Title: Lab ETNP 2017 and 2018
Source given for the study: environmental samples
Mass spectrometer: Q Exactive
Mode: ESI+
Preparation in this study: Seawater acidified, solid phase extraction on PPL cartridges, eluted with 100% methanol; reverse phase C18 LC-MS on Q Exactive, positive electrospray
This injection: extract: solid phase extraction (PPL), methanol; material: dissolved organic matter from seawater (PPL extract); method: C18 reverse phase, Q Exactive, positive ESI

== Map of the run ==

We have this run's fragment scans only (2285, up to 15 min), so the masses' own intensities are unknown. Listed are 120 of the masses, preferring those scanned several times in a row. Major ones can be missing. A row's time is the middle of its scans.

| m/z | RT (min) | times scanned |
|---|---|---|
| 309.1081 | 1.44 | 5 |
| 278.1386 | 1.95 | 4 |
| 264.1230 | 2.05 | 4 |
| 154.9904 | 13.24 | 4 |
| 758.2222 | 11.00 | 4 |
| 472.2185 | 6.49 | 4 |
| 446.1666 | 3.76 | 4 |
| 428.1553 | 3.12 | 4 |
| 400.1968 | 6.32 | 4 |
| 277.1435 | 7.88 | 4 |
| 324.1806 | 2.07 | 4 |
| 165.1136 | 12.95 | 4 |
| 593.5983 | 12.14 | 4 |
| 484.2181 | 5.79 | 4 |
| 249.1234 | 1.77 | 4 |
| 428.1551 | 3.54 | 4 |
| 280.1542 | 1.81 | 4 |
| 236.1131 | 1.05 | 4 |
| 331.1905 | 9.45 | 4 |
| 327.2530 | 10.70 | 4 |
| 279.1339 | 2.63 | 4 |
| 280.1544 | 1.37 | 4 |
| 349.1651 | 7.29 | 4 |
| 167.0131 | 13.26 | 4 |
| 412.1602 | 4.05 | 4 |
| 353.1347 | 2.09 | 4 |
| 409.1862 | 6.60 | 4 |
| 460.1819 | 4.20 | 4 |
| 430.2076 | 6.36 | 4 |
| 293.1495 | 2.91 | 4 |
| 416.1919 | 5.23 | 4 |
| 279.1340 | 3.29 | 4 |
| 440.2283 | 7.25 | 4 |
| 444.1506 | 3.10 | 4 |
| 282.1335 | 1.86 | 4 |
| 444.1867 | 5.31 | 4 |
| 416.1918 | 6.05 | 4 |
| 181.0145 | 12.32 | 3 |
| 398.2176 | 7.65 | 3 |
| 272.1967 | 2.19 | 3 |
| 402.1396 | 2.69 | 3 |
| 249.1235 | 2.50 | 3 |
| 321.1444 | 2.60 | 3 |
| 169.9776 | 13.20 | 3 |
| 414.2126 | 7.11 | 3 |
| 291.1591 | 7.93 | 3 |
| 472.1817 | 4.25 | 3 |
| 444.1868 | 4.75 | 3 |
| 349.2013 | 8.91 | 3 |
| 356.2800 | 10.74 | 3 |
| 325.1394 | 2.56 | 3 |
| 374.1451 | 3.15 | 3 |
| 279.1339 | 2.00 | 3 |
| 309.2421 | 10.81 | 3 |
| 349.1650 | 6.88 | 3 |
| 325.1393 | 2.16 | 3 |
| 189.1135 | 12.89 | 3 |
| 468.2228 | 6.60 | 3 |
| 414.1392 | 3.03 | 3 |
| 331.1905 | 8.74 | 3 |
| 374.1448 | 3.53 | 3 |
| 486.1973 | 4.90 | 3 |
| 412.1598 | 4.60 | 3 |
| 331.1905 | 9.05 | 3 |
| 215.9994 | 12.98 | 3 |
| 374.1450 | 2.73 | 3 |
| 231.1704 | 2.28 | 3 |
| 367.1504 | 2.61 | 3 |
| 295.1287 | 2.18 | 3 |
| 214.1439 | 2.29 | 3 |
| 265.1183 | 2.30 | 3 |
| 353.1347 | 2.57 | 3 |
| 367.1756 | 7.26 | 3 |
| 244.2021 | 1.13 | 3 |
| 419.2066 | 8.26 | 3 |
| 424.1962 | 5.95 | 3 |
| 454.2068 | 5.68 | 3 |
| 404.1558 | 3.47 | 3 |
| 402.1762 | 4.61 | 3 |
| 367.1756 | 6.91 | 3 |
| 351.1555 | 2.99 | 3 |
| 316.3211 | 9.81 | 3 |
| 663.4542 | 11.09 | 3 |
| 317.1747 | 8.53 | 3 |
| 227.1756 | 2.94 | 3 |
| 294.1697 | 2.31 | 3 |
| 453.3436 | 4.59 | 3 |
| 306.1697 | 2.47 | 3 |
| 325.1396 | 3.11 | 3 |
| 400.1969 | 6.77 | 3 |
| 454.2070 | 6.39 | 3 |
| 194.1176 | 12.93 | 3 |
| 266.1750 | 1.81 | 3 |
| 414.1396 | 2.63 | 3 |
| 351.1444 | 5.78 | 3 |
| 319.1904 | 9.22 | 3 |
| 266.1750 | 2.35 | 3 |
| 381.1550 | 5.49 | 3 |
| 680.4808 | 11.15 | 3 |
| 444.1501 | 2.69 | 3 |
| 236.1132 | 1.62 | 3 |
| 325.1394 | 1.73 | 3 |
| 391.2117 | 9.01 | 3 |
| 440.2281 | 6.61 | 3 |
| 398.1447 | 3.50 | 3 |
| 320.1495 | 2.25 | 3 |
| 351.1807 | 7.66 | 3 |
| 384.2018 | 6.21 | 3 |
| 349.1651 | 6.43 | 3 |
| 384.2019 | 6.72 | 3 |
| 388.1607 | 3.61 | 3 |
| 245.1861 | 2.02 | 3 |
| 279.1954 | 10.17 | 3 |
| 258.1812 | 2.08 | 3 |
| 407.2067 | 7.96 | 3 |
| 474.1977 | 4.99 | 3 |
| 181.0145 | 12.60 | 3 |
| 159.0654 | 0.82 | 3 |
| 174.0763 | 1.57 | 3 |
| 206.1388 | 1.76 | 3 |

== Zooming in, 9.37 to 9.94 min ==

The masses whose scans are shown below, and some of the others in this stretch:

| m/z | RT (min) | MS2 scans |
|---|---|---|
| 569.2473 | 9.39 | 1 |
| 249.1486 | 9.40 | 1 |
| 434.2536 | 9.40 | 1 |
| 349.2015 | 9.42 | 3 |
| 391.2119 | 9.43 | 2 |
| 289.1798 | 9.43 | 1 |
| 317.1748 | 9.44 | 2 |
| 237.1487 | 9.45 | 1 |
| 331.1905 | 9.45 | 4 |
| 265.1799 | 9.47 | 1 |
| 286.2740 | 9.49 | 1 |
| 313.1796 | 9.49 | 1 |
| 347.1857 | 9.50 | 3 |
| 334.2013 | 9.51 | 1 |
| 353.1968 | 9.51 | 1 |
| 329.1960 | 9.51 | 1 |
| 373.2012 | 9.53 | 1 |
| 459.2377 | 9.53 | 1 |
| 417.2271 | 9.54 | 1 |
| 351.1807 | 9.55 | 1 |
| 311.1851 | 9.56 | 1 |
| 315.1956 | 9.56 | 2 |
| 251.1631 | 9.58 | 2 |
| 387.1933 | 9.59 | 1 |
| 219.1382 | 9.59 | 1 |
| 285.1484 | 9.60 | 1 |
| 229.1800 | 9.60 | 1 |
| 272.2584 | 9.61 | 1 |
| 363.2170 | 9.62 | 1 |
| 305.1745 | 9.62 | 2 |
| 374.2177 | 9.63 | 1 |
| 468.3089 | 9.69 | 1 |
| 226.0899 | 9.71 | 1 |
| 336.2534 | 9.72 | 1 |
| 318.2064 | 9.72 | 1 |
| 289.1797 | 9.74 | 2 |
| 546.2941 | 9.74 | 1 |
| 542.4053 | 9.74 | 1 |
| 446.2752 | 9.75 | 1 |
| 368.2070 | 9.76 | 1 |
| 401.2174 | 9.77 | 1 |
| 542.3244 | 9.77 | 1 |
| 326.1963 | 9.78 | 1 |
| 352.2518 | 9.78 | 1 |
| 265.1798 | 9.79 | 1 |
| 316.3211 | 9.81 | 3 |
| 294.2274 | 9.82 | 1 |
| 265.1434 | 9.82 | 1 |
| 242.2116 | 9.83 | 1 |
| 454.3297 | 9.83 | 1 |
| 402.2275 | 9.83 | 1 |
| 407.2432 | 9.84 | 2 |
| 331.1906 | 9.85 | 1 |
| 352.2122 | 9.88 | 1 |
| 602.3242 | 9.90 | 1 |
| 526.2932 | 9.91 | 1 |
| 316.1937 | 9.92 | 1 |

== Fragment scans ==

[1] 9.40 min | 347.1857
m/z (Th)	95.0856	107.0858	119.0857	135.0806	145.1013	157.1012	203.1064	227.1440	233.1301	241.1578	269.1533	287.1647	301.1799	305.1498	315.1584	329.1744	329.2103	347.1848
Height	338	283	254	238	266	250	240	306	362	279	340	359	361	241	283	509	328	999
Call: Ion formula C20H27O5+; adduct and structure open.
Assigned peaks:
m/z 95.0856 C7H11+
m/z 107.0858 C8H11+
m/z 119.0857 C9H11+
m/z 135.0806 C9H11O+
m/z 145.1013 C11H13+
m/z 157.1012 C12H13+ (loss of C8H14O5)
m/z 203.1064 C13H15O2+ (loss of C7H12O3)
m/z 227.1440 C16H19O+ (loss of C4H8O4)
m/z 241.1578 C17H21O+ (loss of C3H6O4)
m/z 269.1533 C18H21O2+ (loss of C2H6O3)
m/z 287.1647 C18H23O3+ (loss of C2H4O2)
m/z 301.1799 C19H25O3+ (loss of CH2O2)
m/z 315.1584 C19H23O4+ (loss of CH4O)
m/z 329.1744 C20H25O4+ (loss of H2O)
m/z 347.1848 precursor

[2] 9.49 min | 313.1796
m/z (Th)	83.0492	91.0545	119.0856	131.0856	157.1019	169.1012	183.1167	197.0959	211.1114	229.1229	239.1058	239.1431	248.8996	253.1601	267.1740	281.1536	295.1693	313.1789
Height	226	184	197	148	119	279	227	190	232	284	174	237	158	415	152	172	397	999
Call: Ion formula C20H25O3+; adduct and structure open.
Assigned peaks:
m/z 83.0492 C5H7O+
m/z 91.0545 C7H7+
m/z 119.0856 C9H11+ (loss of C11H14O3)
m/z 131.0856 C10H11+ (loss of C10H14O3)
m/z 157.1019 C12H13+ (loss of C8H12O3)
m/z 169.1012 C13H13+ (loss of C7H12O3)
m/z 183.1167 C14H15+ (loss of C6H10O3)
m/z 197.0959 C14H13O+ (loss of C6H12O2)
m/z 211.1114 C15H15O+ (loss of C5H10O2)
m/z 229.1229 C15H17O2+ (loss of C5H8O)
m/z 239.1058 C16H15O2+ (loss of C4H10O)
m/z 239.1431 C17H19O+ (loss of C3H6O2)
m/z 267.1740 C19H23O+ (loss of CH2O2)
m/z 281.1536 C19H21O2+ (loss of CH4O)
m/z 295.1693 C20H23O2+ (loss of H2O)
m/z 313.1789 precursor

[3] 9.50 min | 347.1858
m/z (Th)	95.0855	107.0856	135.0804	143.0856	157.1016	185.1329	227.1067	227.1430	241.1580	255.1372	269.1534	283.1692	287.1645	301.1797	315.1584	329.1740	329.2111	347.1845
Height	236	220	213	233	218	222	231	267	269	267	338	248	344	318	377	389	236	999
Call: Ion formula C20H27O5+; adduct and structure open.
Assigned peaks:
m/z 95.0855 C7H11+
m/z 107.0856 C8H11+
m/z 135.0804 C9H11O+
m/z 143.0856 C11H11+
m/z 157.1016 C12H13+ (loss of C8H14O5)
m/z 185.1329 C14H17+ (loss of C6H10O5)
m/z 227.1067 C15H15O2+ (loss of C5H12O3)
m/z 227.1430 C16H19O+ (loss of C4H8O4)
m/z 241.1580 C17H21O+ (loss of C3H6O4)
m/z 255.1372 C17H19O2+ (loss of C3H8O3)
m/z 269.1534 C18H21O2+ (loss of C2H6O3)
m/z 283.1692 C19H23O2+ (loss of CH2O2 + H2O)
m/z 287.1645 C18H23O3+ (loss of C2H4O2)
m/z 301.1797 C19H25O3+ (loss of CH2O2)
m/z 315.1584 C19H23O4+ (loss of CH4O)
m/z 329.1740 C20H25O4+ (loss of H2O)
m/z 347.1845 precursor

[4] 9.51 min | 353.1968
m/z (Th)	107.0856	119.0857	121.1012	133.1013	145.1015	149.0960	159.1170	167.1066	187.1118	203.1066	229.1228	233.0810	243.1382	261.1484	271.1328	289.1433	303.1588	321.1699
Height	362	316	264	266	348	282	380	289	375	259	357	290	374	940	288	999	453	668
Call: Ion C19H29O6+, likely [M+H]+ of C19H28O6; structure open.
Assigned peaks:
m/z 107.0856 C8H11+
m/z 119.0857 C9H11+
m/z 121.1012 C9H13+
m/z 133.1013 C10H13+
m/z 145.1015 C11H13+
m/z 149.0960 C10H13O+
m/z 159.1170 C12H15+ (loss of C7H14O6)
m/z 167.1066 C10H15O2+ (loss of C9H14O4)
m/z 187.1118 C13H15O+ (loss of C6H14O5)
m/z 203.1066 C13H15O2+ (loss of C6H14O4)
m/z 243.1382 C16H19O2+
m/z 261.1484 C16H21O3+ (loss of C3H8O3)
m/z 271.1328 C17H19O3+
m/z 289.1433 C17H21O4+
m/z 303.1588 C18H23O4+
m/z 321.1699 C18H25O5+ (loss of CH4O)

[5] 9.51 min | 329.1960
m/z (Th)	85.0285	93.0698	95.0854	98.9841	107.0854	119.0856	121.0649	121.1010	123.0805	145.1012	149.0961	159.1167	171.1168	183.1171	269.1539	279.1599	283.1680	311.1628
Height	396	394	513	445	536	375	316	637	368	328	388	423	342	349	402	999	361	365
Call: Ion formula probably C17H29O6+.
Assigned peaks:
m/z 85.0285 C4H5O2+
m/z 93.0698 C7H9+
m/z 95.0854 C7H11+
m/z 107.0854 C8H11+
m/z 119.0856 C9H11+
m/z 121.0649 C8H9O+
m/z 121.1010 C9H13+
m/z 123.0805 C8H11O+
m/z 145.1012 C11H13+
m/z 149.0961 C10H13O+ (loss of C7H16O5)
m/z 159.1167 C12H15+
m/z 171.1168 C13H15+
m/z 183.1171 C14H15+
m/z 279.1599 C16H23O4+

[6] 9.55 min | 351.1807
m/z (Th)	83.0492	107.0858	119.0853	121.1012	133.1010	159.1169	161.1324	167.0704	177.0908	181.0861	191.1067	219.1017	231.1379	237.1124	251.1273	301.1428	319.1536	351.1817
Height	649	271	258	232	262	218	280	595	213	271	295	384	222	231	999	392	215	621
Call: Ion formula C19H27O6+; adduct and structure open.
Assigned peaks:
m/z 83.0492 C5H7O+
m/z 107.0858 C8H11+
m/z 119.0853 C9H11+
m/z 121.1012 C9H13+
m/z 133.1010 C10H13+
m/z 159.1169 C12H15+ (loss of C7H12O6)
m/z 161.1324 C12H17+ (loss of C7H10O6)
m/z 167.0704 C9H11O3+ (loss of C10H16O3)
m/z 177.0908 C11H13O2+ (loss of C8H14O4)
m/z 181.0861 C10H13O3+ (loss of C9H14O3)
m/z 191.1067 C12H15O2+ (loss of C7H12O4)
m/z 219.1017 C13H15O3+ (loss of C6H12O3)
m/z 231.1379 C15H19O2+ (loss of C4H8O4)
m/z 237.1124 C13H17O4+ (loss of C6H10O2)
m/z 251.1273 C14H19O4+ (loss of C5H8O2)
m/z 301.1428 C18H21O4+
m/z 319.1536 C18H23O5+ (loss of CH4O)
m/z 351.1817 precursor

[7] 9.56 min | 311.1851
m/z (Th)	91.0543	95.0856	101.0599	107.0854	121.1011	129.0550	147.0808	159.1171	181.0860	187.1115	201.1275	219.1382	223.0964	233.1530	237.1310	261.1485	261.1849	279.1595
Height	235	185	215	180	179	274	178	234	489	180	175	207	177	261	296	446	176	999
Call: Ion C17H27O5+, likely [M+H]+ of C17H26O5; structure open.
Assigned peaks:
m/z 91.0543 C7H7+
m/z 95.0856 C7H11+
m/z 101.0599 C5H9O2+
m/z 107.0854 C8H11+
m/z 121.1011 C9H13+ (loss of C8H14O5)
m/z 129.0550 C6H9O3+ (loss of C11H18O2)
m/z 147.0808 C10H11O+ (loss of C7H16O4)
m/z 159.1171 C12H15+ (loss of C5H12O5)
m/z 181.0860 C10H13O3+ (loss of C7H14O2)
m/z 201.1275 C14H17O+
m/z 219.1382 C14H19O2+ (loss of C3H8O3)
m/z 223.0964 C12H15O4+ (loss of C5H12O)
m/z 233.1530 C15H21O2+ (loss of C2H6O3)
m/z 261.1485 C16H21O3+
m/z 279.1595 C16H23O4+ (loss of CH4O)
Structure candidates for C17H26O5 [M+H]+, most likely first:
COC(=O)CCCCc1oc(CCCC(=O)OC)c(C)c1C (0.19)
COC(=O)CCCCCc1oc(CCC(=O)OC)c(C)c1C (0.09)
not listed (0.72)

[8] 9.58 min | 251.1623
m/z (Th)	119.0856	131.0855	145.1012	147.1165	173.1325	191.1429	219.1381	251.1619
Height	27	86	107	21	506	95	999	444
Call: Ion formula C13H24NaO3+; adduct and structure open. Another ion of the same compound would help confirm this.

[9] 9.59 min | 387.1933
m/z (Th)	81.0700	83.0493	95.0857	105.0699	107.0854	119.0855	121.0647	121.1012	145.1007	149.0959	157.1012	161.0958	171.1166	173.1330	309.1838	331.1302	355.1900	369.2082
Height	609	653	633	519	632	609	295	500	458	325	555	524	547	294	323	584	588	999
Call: Ion C21H32KO4+, likely [M+K]+ of C21H32O4; structure open.
Assigned peaks:
m/z 81.0700 C6H9+
m/z 83.0493 C5H7O+
m/z 95.0857 C7H11+
m/z 105.0699 C8H9+
m/z 107.0854 C8H11+
m/z 119.0855 C9H11+
m/z 121.0647 C8H9O+
m/z 121.1012 C9H13+
m/z 145.1007 C11H13+
m/z 149.0959 C10H13O+
m/z 157.1012 C12H13+
m/z 161.0958 C11H13O+
m/z 171.1166 C13H15+
m/z 173.1330 C13H17+
m/z 331.1302 C17H24KO4+ (loss of C4H8)

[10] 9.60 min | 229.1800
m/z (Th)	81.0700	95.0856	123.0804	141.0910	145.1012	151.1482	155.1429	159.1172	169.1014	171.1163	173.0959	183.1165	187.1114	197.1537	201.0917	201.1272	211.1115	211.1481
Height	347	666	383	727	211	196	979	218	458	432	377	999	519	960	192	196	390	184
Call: Ion formula probably C13H25O3+. This spectrum alone may not be enough to confirm it.
Assigned peaks:
m/z 81.0700 C6H9+ (loss of C7H16O3)
m/z 95.0856 C7H11+ (loss of C6H14O3)
m/z 123.0804 C8H11O+
m/z 141.0910 C8H13O2+ (loss of C5H12O)
m/z 145.1012 C11H13+
m/z 151.1482 C11H19+ (loss of C2H6O3)
m/z 155.1429 C10H19O+ (loss of C3H6O2)
m/z 159.1172 C12H15+
m/z 197.1537 C12H21O2+ (loss of CH4O)

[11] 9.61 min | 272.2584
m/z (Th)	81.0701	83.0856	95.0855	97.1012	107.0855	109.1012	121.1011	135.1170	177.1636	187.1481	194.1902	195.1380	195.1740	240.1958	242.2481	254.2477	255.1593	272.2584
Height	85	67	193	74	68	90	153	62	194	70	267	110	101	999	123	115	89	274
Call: Ion formula probably C16H34NO2+.
Assigned peaks:
m/z 81.0701 C6H9+
m/z 83.0856 C6H11+ (loss of C10H23NO2)
m/z 95.0855 C7H11+
m/z 97.1012 C7H13+ (loss of C9H21NO2)
m/z 107.0855 C8H11+
m/z 109.1012 C8H13+
m/z 121.1011 C9H13+
m/z 135.1170 C10H15+
m/z 177.1636 C13H21+
m/z 194.1902 C13H24N+
m/z 195.1740 C13H23O+
m/z 242.2481 C15H32NO+ (loss of CH2O)
m/z 254.2477 C16H32NO+ (loss of H2O)
m/z 272.2584 precursor

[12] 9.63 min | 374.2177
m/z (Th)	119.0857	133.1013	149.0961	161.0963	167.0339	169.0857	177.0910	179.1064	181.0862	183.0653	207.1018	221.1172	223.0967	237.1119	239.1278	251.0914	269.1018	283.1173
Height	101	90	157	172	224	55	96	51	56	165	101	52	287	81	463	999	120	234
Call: Ion C18H32NO7+, likely [M+NH4]+ of C18H28O7; structure open. Some main peaks are unassigned, so the spectrum may be mixed.

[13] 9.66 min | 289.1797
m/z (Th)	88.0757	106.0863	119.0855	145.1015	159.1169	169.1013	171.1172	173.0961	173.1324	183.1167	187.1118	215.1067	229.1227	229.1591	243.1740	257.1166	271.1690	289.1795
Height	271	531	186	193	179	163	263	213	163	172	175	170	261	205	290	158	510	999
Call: Ion formula C18H25O3+; adduct and structure open.
Assigned peaks:
m/z 119.0855 C9H11+ (loss of C9H14O3)
m/z 145.1015 C11H13+ (loss of C7H12O3)
m/z 159.1169 C12H15+ (loss of C6H10O3)
m/z 169.1013 C13H13+ (loss of C5H12O3)
m/z 171.1172 C13H15+ (loss of C5H10O3)
m/z 173.0961 C12H13O+ (loss of C6H12O2)
m/z 173.1324 C13H17+ (loss of C5H8O3)
m/z 183.1167 C14H15+ (loss of C4H10O3)
m/z 187.1118 C13H15O+ (loss of C5H10O2)
m/z 215.1067 C14H15O2+ (loss of C4H10O)
m/z 229.1227 C15H17O2+ (loss of C3H8O)
m/z 229.1591 C16H21O+ (loss of C2H4O2)
m/z 243.1740 C17H23O+ (loss of CH2O2)
m/z 271.1690 C18H23O2+ (loss of H2O)
m/z 289.1795 precursor

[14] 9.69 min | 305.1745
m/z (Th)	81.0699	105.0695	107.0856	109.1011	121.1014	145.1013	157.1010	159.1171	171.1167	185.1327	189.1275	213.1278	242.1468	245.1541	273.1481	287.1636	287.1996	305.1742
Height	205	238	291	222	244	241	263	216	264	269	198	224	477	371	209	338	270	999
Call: Ion formula C18H25O4+; adduct and structure open.
Assigned peaks:
m/z 81.0699 C6H9+
m/z 105.0695 C8H9+
m/z 107.0856 C8H11+ (loss of C10H14O4)
m/z 109.1011 C8H13+ (loss of C10H12O4)
m/z 121.1014 C9H13+ (loss of C9H12O4)
m/z 145.1013 C11H13+ (loss of C7H12O4)
m/z 157.1010 C12H13+ (loss of C6H12O4)
m/z 159.1171 C12H15+ (loss of C6H10O4)
m/z 171.1167 C13H15+ (loss of C5H10O4)
m/z 185.1327 C14H17+ (loss of C4H8O4)
m/z 189.1275 C13H17O+ (loss of C5H8O3)
m/z 213.1278 C15H17O+ (loss of C3H8O3)
m/z 245.1541 C16H21O2+ (loss of C2H4O2)
m/z 273.1481 C17H21O3+ (loss of CH4O)
m/z 287.1636 C18H23O3+ (loss of H2O)
m/z 305.1742 precursor
Structure candidates for C18H24O4 [M+H]+, most likely first:
C=C1CCC(C2CC(=O)OC2=O)C(=O)CCC2C1CC2(C)C (0.19)
not listed (0.81)

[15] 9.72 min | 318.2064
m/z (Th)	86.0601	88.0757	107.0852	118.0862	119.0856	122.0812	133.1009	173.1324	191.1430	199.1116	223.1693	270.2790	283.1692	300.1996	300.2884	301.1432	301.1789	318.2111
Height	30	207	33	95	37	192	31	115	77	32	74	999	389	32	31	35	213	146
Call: Ion formula C19H28NO3+; adduct and structure open.
Assigned peaks:
m/z 173.1324 C13H17+ (loss of C6H11NO3)
m/z 191.1430 C13H19O+ (loss of C6H9NO2)
m/z 223.1693 C14H23O2+ (loss of C5H5NO)
m/z 283.1692 C19H23O2+ (loss of H2O + NH3)
m/z 301.1789 C19H25O3+ (loss of NH3)

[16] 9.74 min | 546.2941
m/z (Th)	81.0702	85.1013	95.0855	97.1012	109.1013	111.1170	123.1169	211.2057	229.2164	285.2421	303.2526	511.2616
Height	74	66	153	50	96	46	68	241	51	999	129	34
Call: Tentatively the lipid SQMG 14:0 (C23H44O11S, [M+NH4]+).
Assigned peaks:
m/z 81.0702 C6H9+
m/z 85.1013 C6H13+
m/z 95.0855 C7H11+
m/z 97.1012 C7H13+
m/z 109.1013 C8H13+
m/z 111.1170 C8H15+
m/z 123.1169 C9H15+
m/z 211.2057 C14H27O+
m/z 229.2164 C14H29O2+
m/z 285.2421 C17H33O3+
m/z 303.2526 C17H35O4+

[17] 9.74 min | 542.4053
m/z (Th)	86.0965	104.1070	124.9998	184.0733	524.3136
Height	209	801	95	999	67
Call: Small ions: 104.1070 C5H14NO+, 86.0965 C5H12N+.

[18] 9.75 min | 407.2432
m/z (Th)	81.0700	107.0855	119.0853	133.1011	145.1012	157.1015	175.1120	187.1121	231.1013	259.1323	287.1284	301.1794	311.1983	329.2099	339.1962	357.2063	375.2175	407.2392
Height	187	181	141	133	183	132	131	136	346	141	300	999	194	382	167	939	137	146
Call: Ion C23H35O6+, likely [M+H]+ of C23H34O6; structure open.
Assigned peaks:
m/z 81.0700 C6H9+
m/z 107.0855 C8H11+
m/z 119.0853 C9H11+
m/z 133.1011 C10H13+
m/z 145.1012 C11H13+
m/z 157.1015 C12H13+
m/z 175.1120 C12H15O+
m/z 187.1121 C13H15O+
m/z 231.1013 C14H15O3+ (loss of C9H20O3)
m/z 259.1323 C16H19O3+ (loss of C7H16O3)
m/z 301.1794 C19H25O3+ (loss of C4H10O3)
m/z 339.1962 C22H27O3+
m/z 357.2063 C22H29O4+
m/z 375.2175 C22H31O5+ (loss of CH4O)
m/z 407.2392 precursor

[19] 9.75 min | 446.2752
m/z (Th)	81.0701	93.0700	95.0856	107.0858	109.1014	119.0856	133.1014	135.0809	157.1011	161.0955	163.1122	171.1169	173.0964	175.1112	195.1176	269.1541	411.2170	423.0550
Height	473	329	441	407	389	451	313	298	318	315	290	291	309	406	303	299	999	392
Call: Ion formula probably C22H40NO8+. Another ion of the same compound would help confirm this.
Assigned peaks:
m/z 81.0701 C6H9+
m/z 93.0700 C7H9+
m/z 95.0856 C7H11+
m/z 107.0858 C8H11+
m/z 109.1014 C8H13+
m/z 119.0856 C9H11+
m/z 133.1014 C10H13+
m/z 135.0809 C9H11O+
m/z 157.1011 C12H13+
m/z 161.0955 C11H13O+
m/z 163.1122 C11H15O+
m/z 171.1169 C13H15+
m/z 173.0964 C12H13O+
m/z 175.1112 C12H15O+
m/z 195.1176 C15H15+

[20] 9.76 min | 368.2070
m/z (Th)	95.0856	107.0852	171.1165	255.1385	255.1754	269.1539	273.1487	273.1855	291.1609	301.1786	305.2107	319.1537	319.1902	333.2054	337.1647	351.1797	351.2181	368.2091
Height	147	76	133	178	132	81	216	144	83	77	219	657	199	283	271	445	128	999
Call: Precursor loses NH3 to 351.1797, CH5N to 337.1647. Small ions: 171.1165 C13H15+, 107.0852 C8H11+, 95.0856 C7H11+.

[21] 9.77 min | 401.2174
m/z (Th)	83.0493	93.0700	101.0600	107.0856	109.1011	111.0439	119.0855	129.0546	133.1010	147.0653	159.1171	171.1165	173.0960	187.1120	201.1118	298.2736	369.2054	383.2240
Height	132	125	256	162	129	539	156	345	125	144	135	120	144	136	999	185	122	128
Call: Possibly a dimer of the ion at 201.1118. Ranked ion formulas (unconfirmed): C20H33O8+ 0.63. Top candidate: [M+H]+ of C20H32O8. Assuming C20H33O8+: fragments: 201.1118 C10H17O4+, 187.1120 C13H15O+, 173.0960 C12H13O+, 171.1165 C13H15+, 159.1171 C12H15+, 147.0653 C6H11O4+, 133.1010 C10H13+, 129.0546 C6H9O3+, 119.0855 C9H11+, 111.0439 C6H7O2+, 109.1011 C8H13+, 107.0856 C8H11+, 101.0600 C5H9O2+, 93.0700 C7H9+, 83.0493 C5H7O+.

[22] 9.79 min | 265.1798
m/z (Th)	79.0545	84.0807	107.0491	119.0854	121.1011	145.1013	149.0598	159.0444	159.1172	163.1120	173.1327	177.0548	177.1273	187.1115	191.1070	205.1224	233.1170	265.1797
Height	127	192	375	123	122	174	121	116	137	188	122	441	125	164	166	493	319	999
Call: Small ions: 173.1327 C13H17+, 163.1120 C11H15O+, 159.1172 C12H15+, 145.1013 C11H13+, 121.1011 C9H13+, 119.0854 C9H11+, 107.0491 C7H7O+, 84.0807 C5H10N+, 79.0545 C6H7+.

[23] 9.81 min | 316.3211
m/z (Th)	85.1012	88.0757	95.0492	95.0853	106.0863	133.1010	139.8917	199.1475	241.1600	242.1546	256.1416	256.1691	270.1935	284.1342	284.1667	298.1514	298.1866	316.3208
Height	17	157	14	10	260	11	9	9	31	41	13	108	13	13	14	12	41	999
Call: Ion formula probably C19H42NO2+. This scan alone may not settle the call.
Assigned peaks:
m/z 85.1012 C6H13+
m/z 316.3208 precursor

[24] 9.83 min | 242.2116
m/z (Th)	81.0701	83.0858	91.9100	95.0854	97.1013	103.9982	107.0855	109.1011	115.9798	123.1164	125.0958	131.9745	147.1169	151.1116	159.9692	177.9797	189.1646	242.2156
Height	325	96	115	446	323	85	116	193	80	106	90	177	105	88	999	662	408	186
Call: Ion formula C14H28NO2+; adduct and structure open.
Assigned peaks:
m/z 81.0701 C6H9+ (loss of C8H19NO2)
m/z 83.0858 C6H11+ (loss of C8H17NO2)
m/z 95.0854 C7H11+ (loss of C7H17NO2)
m/z 97.1013 C7H13+ (loss of C7H15NO2)
m/z 107.0855 C8H11+
m/z 109.1011 C8H13+ (loss of C6H15NO2)
m/z 123.1164 C9H15+ (loss of C5H13NO2)
m/z 125.0958 C8H13O+ (loss of C6H15NO)
m/z 147.1169 C11H15+
m/z 189.1646 C14H21+ (loss of 2 H2O + NH3)

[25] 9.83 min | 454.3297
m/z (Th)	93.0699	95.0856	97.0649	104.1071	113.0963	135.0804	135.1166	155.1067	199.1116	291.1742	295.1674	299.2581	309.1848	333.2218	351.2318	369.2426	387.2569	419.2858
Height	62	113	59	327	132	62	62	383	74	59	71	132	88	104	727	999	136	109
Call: Ion formula C22H49NO6P+; adduct and structure open. This scan alone may not settle the call.

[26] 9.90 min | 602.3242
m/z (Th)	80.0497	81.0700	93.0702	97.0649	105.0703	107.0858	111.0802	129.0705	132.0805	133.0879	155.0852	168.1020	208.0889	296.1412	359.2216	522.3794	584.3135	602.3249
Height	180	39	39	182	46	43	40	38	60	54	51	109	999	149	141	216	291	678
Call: Precursor loses H2O to 584.3135. Small ions: 155.0852 C12H11+, 132.0805 C9H10N+, 97.0649 C6H9O+, 80.0497 C5H6N+.

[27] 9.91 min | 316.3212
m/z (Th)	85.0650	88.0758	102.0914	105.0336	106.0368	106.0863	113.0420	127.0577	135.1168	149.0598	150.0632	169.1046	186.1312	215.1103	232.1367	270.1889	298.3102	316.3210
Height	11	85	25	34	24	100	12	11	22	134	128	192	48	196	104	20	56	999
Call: Ion formula C19H42NO2+; adduct and structure open.

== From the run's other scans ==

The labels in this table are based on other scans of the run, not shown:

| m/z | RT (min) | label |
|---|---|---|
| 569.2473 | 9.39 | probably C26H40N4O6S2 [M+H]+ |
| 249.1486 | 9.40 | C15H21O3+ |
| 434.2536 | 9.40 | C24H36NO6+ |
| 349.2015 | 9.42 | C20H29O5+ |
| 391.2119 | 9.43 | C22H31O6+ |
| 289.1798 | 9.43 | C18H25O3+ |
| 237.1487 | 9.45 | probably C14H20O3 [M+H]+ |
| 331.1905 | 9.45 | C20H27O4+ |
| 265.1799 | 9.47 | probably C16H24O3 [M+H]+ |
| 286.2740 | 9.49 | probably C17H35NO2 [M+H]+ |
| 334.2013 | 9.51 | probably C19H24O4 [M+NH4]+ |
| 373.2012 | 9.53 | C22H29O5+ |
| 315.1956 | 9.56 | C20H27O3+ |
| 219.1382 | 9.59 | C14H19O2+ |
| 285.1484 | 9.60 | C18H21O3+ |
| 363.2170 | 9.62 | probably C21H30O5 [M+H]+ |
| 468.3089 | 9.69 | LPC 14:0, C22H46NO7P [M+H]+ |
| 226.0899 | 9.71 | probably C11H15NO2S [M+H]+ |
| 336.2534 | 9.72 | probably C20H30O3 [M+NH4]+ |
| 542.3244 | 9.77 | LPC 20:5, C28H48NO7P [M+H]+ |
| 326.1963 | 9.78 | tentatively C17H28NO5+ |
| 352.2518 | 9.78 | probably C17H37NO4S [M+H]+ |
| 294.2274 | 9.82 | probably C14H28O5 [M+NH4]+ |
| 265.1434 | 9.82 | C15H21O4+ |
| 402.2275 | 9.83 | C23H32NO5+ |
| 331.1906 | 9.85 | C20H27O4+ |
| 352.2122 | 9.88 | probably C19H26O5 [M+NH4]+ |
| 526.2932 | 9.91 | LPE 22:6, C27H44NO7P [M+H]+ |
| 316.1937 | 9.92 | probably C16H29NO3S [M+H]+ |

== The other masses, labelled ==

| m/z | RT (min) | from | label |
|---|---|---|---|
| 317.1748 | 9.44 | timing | probably [M+H]+ of the molecule that gives 334.2013 (C19H24O4) |
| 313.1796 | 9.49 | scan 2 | C20H25O3+ |
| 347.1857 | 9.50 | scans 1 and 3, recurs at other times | C20H27O5+ (perhaps background, or a peak's tail) |
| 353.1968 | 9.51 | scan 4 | probably C19H28O6 [M+H]+ |
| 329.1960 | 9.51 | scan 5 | tentatively C17H29O6+ |
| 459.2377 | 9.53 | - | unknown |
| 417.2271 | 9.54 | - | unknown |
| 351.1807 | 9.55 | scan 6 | C19H27O6+ |
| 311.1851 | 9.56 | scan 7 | probably C17H26O5 [M+H]+ |
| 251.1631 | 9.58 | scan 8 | probably C13H24NaO3+ |
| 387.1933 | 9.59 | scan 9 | probably C21H32O4 [M+K]+ |
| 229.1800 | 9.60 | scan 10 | tentatively C13H25O3+ |
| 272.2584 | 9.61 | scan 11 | tentatively C16H34NO2+ |
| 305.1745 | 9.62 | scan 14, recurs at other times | C18H25O4+ (perhaps background, or a peak's tail) |
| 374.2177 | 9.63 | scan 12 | probably C18H28O7 [M+NH4]+ (the spectrum may be mixed) |
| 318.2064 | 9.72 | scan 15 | C19H28NO3+ |
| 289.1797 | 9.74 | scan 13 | C18H25O3+ |
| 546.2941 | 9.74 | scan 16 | tentatively SQMG 14:0, C23H44O11S [M+NH4]+ |
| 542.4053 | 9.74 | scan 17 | unknown |
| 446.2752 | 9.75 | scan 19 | tentatively C22H40NO8+ |
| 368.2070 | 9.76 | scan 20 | unknown |
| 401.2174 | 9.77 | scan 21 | unknown |
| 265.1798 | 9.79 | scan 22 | unknown |
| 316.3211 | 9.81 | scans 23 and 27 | tentatively C19H42NO2+ |
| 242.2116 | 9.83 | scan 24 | C14H28NO2+ |
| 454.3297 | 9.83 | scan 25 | probably C22H49NO6P+ |
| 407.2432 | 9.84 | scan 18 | probably C23H34O6 [M+H]+ |
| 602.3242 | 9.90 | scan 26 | unknown |

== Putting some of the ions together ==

- At 9.51 min, 2 masses probably come from one molecule, C19H24O4: 334.2013 [M+NH4]+ and 317.1748 [M+H]+.